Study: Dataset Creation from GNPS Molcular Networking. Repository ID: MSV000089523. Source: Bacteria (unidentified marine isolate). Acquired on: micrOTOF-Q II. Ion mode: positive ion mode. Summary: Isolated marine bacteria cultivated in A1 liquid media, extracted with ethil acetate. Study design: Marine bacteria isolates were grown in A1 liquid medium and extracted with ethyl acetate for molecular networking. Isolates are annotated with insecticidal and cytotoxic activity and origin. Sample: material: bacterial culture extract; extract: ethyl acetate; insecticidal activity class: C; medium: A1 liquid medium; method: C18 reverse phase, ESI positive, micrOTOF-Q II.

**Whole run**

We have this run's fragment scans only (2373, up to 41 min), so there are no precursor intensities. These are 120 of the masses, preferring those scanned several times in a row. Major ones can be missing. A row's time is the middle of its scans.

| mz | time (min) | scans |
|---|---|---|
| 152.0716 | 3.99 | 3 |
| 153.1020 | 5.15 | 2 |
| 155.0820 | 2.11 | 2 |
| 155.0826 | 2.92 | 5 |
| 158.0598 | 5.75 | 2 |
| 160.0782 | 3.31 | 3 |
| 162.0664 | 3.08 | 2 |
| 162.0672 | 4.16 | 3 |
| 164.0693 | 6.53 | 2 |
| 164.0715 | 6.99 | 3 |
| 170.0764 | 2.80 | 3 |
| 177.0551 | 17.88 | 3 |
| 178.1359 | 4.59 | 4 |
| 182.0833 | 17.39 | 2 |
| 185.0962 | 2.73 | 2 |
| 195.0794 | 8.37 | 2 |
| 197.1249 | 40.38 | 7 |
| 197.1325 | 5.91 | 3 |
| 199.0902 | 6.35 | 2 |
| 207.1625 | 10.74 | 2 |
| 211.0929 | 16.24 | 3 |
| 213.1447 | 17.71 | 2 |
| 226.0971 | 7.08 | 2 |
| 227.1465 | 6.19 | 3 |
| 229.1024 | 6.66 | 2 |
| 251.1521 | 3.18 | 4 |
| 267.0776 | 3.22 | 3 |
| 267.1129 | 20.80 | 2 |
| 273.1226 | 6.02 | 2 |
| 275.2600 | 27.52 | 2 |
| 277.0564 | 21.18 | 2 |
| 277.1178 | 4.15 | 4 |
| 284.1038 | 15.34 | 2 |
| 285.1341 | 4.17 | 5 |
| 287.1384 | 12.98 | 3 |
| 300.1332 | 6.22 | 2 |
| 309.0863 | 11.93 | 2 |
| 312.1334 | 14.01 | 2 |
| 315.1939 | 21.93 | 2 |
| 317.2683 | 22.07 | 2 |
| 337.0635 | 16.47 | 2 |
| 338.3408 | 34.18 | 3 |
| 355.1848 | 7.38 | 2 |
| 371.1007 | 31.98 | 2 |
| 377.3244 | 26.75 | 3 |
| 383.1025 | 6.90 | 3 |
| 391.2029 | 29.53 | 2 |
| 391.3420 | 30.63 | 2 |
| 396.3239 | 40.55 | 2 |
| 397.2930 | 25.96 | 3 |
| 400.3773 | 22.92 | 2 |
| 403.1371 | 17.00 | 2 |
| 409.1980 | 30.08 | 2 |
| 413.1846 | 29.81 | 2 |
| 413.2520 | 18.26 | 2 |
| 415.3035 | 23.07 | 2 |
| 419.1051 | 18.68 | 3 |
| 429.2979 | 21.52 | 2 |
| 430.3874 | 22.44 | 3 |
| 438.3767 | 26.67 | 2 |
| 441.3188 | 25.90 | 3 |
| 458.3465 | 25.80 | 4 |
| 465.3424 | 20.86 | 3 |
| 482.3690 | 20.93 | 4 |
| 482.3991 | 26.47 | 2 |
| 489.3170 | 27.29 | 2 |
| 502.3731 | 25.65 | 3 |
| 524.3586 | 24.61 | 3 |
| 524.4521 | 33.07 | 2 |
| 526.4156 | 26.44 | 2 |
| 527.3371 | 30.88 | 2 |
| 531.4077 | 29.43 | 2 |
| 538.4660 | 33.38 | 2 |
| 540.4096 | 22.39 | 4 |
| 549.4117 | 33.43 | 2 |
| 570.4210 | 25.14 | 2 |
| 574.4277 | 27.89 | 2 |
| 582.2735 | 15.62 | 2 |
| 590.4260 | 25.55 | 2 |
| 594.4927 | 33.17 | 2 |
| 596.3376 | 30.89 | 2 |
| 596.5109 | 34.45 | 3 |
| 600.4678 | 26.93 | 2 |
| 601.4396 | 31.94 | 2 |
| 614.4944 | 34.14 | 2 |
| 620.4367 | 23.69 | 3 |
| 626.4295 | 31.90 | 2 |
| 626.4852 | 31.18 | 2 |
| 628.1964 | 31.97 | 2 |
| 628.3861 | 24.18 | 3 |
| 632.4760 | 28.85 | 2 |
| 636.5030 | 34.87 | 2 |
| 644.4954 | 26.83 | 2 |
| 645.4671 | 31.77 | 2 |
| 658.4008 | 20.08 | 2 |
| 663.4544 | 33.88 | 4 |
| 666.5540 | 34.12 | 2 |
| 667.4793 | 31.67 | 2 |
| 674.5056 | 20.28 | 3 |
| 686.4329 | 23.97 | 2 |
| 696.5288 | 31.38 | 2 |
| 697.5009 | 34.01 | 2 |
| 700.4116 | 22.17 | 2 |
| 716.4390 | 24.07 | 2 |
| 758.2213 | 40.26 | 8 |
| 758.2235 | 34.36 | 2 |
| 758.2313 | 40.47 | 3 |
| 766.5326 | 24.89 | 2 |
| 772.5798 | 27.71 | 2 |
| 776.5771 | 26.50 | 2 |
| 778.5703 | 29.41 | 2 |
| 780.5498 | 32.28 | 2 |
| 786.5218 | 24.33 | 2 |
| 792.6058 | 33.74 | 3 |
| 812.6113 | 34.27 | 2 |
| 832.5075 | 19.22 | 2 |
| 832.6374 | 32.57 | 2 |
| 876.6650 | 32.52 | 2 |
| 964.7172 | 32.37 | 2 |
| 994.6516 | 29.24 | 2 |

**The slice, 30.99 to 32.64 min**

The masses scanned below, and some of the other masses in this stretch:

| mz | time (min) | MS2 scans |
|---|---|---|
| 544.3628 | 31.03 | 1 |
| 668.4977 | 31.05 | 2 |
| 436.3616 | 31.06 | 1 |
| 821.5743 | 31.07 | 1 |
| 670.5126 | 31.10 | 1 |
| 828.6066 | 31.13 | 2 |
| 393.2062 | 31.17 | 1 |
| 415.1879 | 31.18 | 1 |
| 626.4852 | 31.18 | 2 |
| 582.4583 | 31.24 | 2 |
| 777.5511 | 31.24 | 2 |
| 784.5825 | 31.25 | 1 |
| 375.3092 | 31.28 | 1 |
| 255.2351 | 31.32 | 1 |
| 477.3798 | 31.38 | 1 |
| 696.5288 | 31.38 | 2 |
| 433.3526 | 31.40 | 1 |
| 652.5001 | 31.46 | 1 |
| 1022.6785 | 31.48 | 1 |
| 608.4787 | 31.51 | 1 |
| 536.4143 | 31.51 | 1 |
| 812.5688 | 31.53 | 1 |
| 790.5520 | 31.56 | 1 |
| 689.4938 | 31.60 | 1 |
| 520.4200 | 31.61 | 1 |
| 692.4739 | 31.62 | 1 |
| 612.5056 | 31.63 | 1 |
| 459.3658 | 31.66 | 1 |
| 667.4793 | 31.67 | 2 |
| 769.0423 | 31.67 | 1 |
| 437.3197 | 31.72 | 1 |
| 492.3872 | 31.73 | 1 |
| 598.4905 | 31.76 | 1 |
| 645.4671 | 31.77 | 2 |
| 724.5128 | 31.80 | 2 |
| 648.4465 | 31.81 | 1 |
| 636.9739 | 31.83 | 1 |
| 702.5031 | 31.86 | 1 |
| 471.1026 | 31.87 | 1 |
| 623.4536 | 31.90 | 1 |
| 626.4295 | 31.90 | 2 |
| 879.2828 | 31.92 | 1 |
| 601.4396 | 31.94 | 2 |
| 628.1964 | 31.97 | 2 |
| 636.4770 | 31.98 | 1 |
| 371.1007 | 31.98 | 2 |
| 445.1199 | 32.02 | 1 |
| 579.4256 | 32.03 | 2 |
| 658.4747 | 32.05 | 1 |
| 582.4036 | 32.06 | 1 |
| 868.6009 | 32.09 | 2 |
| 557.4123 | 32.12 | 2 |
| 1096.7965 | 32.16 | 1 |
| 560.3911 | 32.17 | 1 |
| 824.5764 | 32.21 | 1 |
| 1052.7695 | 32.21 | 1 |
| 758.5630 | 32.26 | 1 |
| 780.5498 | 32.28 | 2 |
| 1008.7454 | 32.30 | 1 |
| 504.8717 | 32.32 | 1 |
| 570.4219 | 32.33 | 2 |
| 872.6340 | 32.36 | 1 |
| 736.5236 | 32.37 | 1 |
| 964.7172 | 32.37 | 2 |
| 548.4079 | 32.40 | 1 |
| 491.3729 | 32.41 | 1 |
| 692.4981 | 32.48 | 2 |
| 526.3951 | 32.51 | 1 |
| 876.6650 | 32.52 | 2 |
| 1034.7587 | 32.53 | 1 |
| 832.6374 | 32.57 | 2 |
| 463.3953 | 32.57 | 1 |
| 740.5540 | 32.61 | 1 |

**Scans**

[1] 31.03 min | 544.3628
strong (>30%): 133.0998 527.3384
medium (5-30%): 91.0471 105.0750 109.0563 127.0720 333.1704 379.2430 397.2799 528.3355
No confident formula. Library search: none.

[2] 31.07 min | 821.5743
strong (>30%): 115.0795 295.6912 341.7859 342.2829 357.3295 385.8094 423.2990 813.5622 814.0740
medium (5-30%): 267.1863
No confident formula. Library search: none.

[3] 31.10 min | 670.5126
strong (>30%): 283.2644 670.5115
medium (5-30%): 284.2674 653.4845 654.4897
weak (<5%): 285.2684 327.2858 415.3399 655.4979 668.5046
Tentatively CCCCCCCCCCCCCCCC(=O)OCCOCCOCCOCCOCCOCCOCCOCCOCCO or a related isomer (C34H68O11, [M+NH4]+). (p = 0.69). Class: Fatty Acyls.
Annotated peaks:
  653.4845: C34H69O11+ (NH3 lost)
  283.2644: C18H35O2+

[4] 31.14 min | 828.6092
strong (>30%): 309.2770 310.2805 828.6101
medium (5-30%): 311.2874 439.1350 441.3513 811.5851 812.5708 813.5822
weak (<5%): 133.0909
Tentatively CCCCCCCCC=CCCCCCCCC(=O)OCCOCCOCCOCCOCCOCCOCCOCCOCCOCCOCCOCCO or a related isomer (C42H82O14, [M+NH4]+). (p = 0.53).
Annotated peaks:
  828.6101: precursor
  812.5708: C41H82NO14+ (CH4 lost)
  309.2770: C20H37O2+

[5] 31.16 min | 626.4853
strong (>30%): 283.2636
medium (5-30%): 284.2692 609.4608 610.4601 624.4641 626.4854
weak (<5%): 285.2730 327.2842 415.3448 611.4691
[M+NH4]+ of C32H64O10; probably CCCCCCCCCCCCCCCC(=O)OCCOCCOCCOCCOCCOCCOCCOCCO or a near isomer. (p = 0.73).
Annotated peaks:
  626.4854: precursor
  609.4608: C32H65O10+ (NH3 lost)
  283.2636: C18H35O2+

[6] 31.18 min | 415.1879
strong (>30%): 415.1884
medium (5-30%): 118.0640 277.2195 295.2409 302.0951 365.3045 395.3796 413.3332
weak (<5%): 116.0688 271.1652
Fragments with one fitting formula: 116.0688 C5H10NO2+. No confident formula. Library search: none.

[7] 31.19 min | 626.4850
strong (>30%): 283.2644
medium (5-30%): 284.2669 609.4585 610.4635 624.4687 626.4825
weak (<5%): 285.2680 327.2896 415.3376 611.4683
[M+NH4]+ of C32H64O10; probably CCCCCCCCCCCCCCCC(=O)OCCOCCOCCOCCOCCOCCOCCOCCO or a near isomer. (p = 0.73).
Annotated peaks:
  626.4825: precursor
  609.4585: C32H65O10+ (NH3 lost)
  283.2644: C18H35O2+

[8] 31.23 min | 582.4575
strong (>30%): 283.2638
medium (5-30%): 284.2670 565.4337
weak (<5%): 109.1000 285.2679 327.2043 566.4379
[M+NH4]+ of C30H60O9; probably CCCCCCCCCCCCCCCC(=O)OCCOCCOCCOCCOCCOCCOCCO or a near isomer. (p = 0.75). Class: Fatty Acyls.
Annotated peaks:
  565.4337: C30H61O9+ (NH3 lost)
  283.2638: C18H35O2+

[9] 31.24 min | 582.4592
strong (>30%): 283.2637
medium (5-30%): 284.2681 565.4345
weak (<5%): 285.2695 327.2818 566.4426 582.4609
[M+NH4]+ of C30H60O9; probably CCCCCCCCCCCCCCCC(=O)OCCOCCOCCOCCOCCOCCOCCO or a near isomer. (p = 0.74). Class: Fatty Acyls.
Annotated peaks:
  582.4609: precursor
  565.4345: C30H61O9+ (NH3 lost)
  283.2637: C18H35O2+

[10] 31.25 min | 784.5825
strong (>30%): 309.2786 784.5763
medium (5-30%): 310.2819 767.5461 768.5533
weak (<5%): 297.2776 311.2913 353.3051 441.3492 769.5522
C40H82NO13+; most likely C40H78O13 as [M+NH4]+. No structure assigned. (p = 0.81).
Annotated peaks:
  784.5763: precursor
  767.5461: C40H79O13+ (NH3 lost)
  309.2786: C20H37O2+
Possible structures for C40H78O13 [M+NH4]+ (probability):
  20% CCCCCCCCC=CCCCCCCCC(=O)OCCOCCOCCOCCOCCOCCOCCOCCOCCOCCOCCO (in silico)
  80% something else

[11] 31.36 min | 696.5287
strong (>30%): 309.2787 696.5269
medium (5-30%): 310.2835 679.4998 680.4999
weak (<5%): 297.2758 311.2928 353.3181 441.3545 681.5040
Tentatively CCCCCCCCC=CCCCCCCCC(=O)OCCOCCOCCOCCOCCOCCOCCOCCOCCO or a related isomer (C36H70O11, [M+NH4]+). (p = 0.56). Class: Fatty Acyls.
Annotated peaks:
  696.5269: precursor
  679.4998: C36H71O11+ (NH3 lost)
  309.2787: C20H37O2+

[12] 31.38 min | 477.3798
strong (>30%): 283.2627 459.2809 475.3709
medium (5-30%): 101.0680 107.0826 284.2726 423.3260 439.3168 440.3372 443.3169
Tentative composition C26H53O7+. Another ion of the same compound would help confirm this. Some main peaks are unassigned, so the spectrum may be mixed.

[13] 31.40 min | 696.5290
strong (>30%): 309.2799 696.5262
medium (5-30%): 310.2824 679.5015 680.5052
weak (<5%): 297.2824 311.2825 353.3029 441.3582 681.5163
Tentatively CCCCCCCCC=CCCCCCCCC(=O)OCCOCCOCCOCCOCCOCCOCCOCCOCCO or a related isomer (C36H70O11, [M+NH4]+). (p = 0.54).
Annotated peaks:
  696.5262: precursor
  679.5015: C36H71O11+ (NH3 lost)
  309.2799: C20H37O2+

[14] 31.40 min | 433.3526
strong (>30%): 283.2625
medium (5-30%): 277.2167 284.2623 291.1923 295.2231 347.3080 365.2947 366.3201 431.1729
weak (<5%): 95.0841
C24H49O6+; most likely C24H48O6 as [M+H]+. No structure assigned. (p = 0.74).
Annotated peaks:
  283.2625: C18H35O2+ (C6H14O4 lost)
  95.0841: C7H11+
Possible structures for C24H48O6 [M+H]+ (probability):
  38% 2-[2-[2-(2-hydroxyethoxy)ethoxy]ethoxy]ethyl hexadecanoate, CCCCCCCCCCCCCCCC(=O)OCCOCCOCCOCCO
  62% something else

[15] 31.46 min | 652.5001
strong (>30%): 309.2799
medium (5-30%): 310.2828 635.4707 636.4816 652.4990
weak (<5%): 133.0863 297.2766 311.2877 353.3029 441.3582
Tentatively CCCCCCCCC=CCCCCCCCC(=O)OCCOCCOCCOCCOCCOCCOCCOCCO or a related isomer (C34H66O10, [M+NH4]+). (p = 0.61). Class: Fatty Acyls.
Annotated peaks:
  652.4990: precursor
  635.4707: C34H67O10+ (NH3 lost)
  309.2799: C20H37O2+

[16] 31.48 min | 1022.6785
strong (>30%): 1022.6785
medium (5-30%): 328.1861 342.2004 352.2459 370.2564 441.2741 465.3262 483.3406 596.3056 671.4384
C52H92N7O13+; most likely C52H91N7O13 as [M+H]+. No structure assigned. (p = 0.74).
Possible structures for C52H91N7O13 [M+H]+ (probability):
  7% Surfactin B, CC(C)CCCCCCCCC1CC(=O)NC(CCC(=O)O)C(=O)NC(CC(C)C)C(=O)NC(CC(C)C)C(=O)NC(C(C)C)C(=O)NC(CC(=O)O)C(=O)NC(CC(C)C)C(=O)NC(CC(C)C)C(=O)O1
  5% CCC(C)CCCCCCCCC1CC(=O)NC(CCC(=O)O)C(=O)NC(CC(C)C)C(=O)NC(CC(C)C)C(=O)NC(C(C)C)C(=O)NC(CC(=O)O)C(=O)NC(CC(C)C)C(=O)NC(C(C)C)C(=O)O1
  3% Surfactin, CCCCCCCCCCCC1CC(=O)NC(CCC(=O)O)C(=O)NC(CC(C)C)C(=O)NC(CC(C)C)C(=O)NC(C(C)C)C(=O)NC(CC(=O)O)C(=O)NC(CC(C)C)C(=O)NC(CC(C)C)C(=O)O1
  85% something else

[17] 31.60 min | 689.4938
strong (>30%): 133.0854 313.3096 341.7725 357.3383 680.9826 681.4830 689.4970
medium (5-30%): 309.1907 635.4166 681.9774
Tentative composition C36H74KO9+.

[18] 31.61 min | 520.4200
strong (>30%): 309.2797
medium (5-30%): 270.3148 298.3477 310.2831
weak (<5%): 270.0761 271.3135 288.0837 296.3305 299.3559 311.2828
C28H58NO7+; most likely C28H54O7 as [M+NH4]+. No structure assigned. Some main peaks are unassigned, so the spectrum may be mixed.

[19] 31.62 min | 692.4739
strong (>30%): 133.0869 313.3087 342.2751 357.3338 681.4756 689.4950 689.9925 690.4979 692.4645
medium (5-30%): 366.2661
No confident formula. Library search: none.

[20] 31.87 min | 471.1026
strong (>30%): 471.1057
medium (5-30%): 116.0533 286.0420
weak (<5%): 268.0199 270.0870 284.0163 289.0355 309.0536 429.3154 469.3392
Losses from the precursor: C8H13NO5 to 268.0199. No confident formula. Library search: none.

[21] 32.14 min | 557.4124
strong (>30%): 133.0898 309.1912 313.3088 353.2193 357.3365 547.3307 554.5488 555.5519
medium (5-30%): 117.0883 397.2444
No confident formula. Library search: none.

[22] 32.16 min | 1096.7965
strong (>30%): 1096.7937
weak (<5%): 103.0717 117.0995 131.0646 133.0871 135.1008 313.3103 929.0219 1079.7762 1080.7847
Ion formula C54H114NO20+; adduct and structure open. A better scan would help confirm this.

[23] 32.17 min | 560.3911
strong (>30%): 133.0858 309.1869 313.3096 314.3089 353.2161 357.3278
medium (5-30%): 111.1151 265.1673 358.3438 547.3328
Fragments with one fitting formula: 111.1151 C8H15+. No confident formula. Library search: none.

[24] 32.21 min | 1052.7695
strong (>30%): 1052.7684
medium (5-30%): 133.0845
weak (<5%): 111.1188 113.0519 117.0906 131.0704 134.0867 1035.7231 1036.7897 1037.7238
C52H110NO19+; most likely C52H106O19 as [M+NH4]+. No structure assigned. (p = 0.72).
Annotated peaks:
  1052.7684: precursor
  133.0845: C6H13O3+
  131.0704: C6H11O3+
  117.0906: C6H13O2+
Possible structures for C52H106O19 [M+NH4]+ (probability):
  46% CCCCCCCCCCCCCCCCOCCOCCOCCOCCOCCOCCOCCOCCOCCOCCOCCOCCOCCOCCOCCOCCOCCOCCO
  54% something else

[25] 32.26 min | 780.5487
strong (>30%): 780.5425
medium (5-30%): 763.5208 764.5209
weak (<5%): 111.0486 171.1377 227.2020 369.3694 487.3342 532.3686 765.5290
Losses from the precursor: NH3 to 763.5208. No confident formula. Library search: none.

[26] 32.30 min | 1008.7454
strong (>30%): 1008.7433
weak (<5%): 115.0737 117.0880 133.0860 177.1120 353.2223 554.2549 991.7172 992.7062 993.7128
Tentative composition C50H106NO18+. A better scan would help confirm this. (p = 0.83).
Annotated peaks:
  1008.7433: precursor
  992.7062: C49H102NO18+ (CH4 lost)
  991.7172: C50H103O18+ (NH3 lost)
  353.2223: C27H29+
  177.1120: C8H17O4+
  133.0860: C6H13O3+
  115.0737: C6H11O2+

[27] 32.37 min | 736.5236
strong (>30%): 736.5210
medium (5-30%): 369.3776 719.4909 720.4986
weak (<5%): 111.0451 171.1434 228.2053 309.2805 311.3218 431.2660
Losses from the precursor: NH3 to 719.4909. Fragments with one fitting formula: 111.0451 C6H7O2+. No confident formula. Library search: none.

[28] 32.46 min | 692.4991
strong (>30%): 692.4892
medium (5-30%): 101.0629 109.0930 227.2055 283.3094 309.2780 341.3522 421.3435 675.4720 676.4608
Losses from the precursor: NH3 to 675.4720. No confident formula. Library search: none.

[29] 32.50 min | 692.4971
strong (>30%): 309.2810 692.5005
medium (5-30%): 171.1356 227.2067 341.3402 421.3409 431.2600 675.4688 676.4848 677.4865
Losses from the precursor: NH3 to 675.4688. Candidate ion formulas, none certain: C42H66N3O5+, score 0.08. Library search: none.

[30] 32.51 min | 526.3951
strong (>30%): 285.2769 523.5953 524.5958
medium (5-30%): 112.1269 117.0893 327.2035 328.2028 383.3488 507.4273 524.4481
No confident formula. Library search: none.

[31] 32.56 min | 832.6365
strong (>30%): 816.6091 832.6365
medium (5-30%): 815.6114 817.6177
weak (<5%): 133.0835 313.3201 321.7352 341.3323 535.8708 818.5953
Tentative composition C42H90NO14+. A better scan would help confirm this. (p = 0.79).
Annotated peaks:
  832.6365: precursor
  816.6091: C41H86NO14+ (CH4 lost)
  815.6114: C42H87O14+ (NH3 lost)
  133.0835: C6H13O3+

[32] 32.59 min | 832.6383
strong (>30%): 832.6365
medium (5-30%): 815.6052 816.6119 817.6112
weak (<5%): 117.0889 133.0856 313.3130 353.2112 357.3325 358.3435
C42H90NO14+; most likely C42H86O14 as [M+NH4]+. No structure assigned.

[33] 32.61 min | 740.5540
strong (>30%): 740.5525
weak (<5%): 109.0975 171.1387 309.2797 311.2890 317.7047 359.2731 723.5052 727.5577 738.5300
Candidate ion formulas, none certain: C38H78NO12+, score 0.16. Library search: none.

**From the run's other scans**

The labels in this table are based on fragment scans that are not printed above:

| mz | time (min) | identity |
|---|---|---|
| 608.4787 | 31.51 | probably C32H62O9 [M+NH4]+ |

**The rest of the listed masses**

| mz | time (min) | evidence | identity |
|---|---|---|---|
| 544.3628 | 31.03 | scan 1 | no label |
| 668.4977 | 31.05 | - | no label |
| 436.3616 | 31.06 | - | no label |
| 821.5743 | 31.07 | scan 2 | no label |
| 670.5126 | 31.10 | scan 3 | tentatively CCCCCCCCCCCCCCCC(=O)OCCOCCOCCOCCOCCOCCOCCOCCOCCO or an isomer, C34H68O11 [M+NH4]+, usually a lab contaminant |
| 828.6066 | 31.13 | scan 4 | tentatively CCCCCCCCC=CCCCCCCCC(=O)OCCOCCOCCOCCOCCOCCOCCOCCOCCOCCOCCOCCO or an isomer, C42H82O14 [M+NH4]+, usually a lab contaminant |
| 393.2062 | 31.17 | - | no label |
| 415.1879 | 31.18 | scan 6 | no label |
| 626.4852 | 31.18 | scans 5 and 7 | likely CCCCCCCCCCCCCCCC(=O)OCCOCCOCCOCCOCCOCCOCCOCCO or an isomer, C32H64O10 [M+NH4]+, usually a lab contaminant |
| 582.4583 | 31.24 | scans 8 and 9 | likely CCCCCCCCCCCCCCCC(=O)OCCOCCOCCOCCOCCOCCOCCO or an isomer, C30H60O9 [M+NH4]+, usually a lab contaminant |
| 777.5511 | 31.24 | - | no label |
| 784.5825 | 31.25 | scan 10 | probably C40H78O13 [M+NH4]+, in a PEG-type series, so probably a contaminant |
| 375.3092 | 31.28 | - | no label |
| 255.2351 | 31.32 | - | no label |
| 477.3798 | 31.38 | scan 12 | tentatively C26H53O7+ (the spectrum may be mixed) |
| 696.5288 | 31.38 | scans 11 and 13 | tentatively CCCCCCCCC=CCCCCCCCC(=O)OCCOCCOCCOCCOCCOCCOCCOCCOCCO or an isomer, C36H70O11 [M+NH4]+, usually a lab contaminant |
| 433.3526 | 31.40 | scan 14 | probably C24H48O6 [M+H]+ |
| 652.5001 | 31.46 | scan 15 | tentatively CCCCCCCCC=CCCCCCCCC(=O)OCCOCCOCCOCCOCCOCCOCCOCCO or an isomer, C34H66O10 [M+NH4]+, usually a lab contaminant |
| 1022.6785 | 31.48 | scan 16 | probably C52H91N7O13 [M+H]+ |
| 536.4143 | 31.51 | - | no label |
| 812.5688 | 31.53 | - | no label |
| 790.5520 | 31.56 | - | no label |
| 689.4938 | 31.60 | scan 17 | tentatively C36H74KO9+, in a PEG-type series, so probably a contaminant |
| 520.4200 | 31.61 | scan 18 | probably C28H54O7 [M+NH4]+ (the spectrum may be mixed) |
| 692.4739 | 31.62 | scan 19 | no label |
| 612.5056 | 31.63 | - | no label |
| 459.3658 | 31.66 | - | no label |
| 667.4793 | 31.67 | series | likely an ethoxylated polymer, one of a series 44.026 Da apart in neutral mass |
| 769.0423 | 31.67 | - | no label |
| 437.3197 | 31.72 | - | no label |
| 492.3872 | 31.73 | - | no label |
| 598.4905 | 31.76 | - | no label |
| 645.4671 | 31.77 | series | likely an ethoxylated polymer, one of a series 44.026 Da apart in neutral mass |
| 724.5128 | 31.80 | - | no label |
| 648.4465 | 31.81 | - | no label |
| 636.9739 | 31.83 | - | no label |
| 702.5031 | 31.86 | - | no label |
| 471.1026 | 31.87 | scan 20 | no label |
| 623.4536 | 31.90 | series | likely an ethoxylated polymer, one of a series 44.026 Da apart in neutral mass |
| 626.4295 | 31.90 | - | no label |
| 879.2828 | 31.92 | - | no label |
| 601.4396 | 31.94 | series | likely an ethoxylated polymer, one of a series 44.026 Da apart in neutral mass |
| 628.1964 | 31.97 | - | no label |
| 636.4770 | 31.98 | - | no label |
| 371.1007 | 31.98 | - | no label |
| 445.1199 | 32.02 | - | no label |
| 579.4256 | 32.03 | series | likely an ethoxylated polymer, one of a series 44.026 Da apart in neutral mass |
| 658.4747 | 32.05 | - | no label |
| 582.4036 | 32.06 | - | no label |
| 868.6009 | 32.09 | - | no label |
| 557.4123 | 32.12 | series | likely an ethoxylated polymer, one of a series 44.026 Da apart in neutral mass |
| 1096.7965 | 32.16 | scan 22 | probably C54H114NO20+ |
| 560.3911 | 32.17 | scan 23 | no label |
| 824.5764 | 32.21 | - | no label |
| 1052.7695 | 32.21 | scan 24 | probably C52H106O19 [M+NH4]+ |
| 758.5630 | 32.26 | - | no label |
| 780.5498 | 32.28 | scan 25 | no label |
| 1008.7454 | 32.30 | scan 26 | tentatively C50H106NO18+ |
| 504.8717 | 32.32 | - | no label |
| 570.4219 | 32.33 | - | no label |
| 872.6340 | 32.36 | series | likely an ethoxylated polymer, one of a series 44.026 Da apart in neutral mass |
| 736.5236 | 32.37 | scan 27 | no label |
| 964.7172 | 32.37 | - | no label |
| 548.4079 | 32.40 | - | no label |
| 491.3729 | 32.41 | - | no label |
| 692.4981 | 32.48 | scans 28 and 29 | no label |
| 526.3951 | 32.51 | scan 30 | no label |
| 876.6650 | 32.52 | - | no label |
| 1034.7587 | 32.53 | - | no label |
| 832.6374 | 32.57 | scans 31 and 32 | probably C42H86O14 [M+NH4]+ |
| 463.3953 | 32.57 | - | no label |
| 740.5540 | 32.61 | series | likely an ethoxylated polymer, one of a series 44.026 Da apart in neutral mass |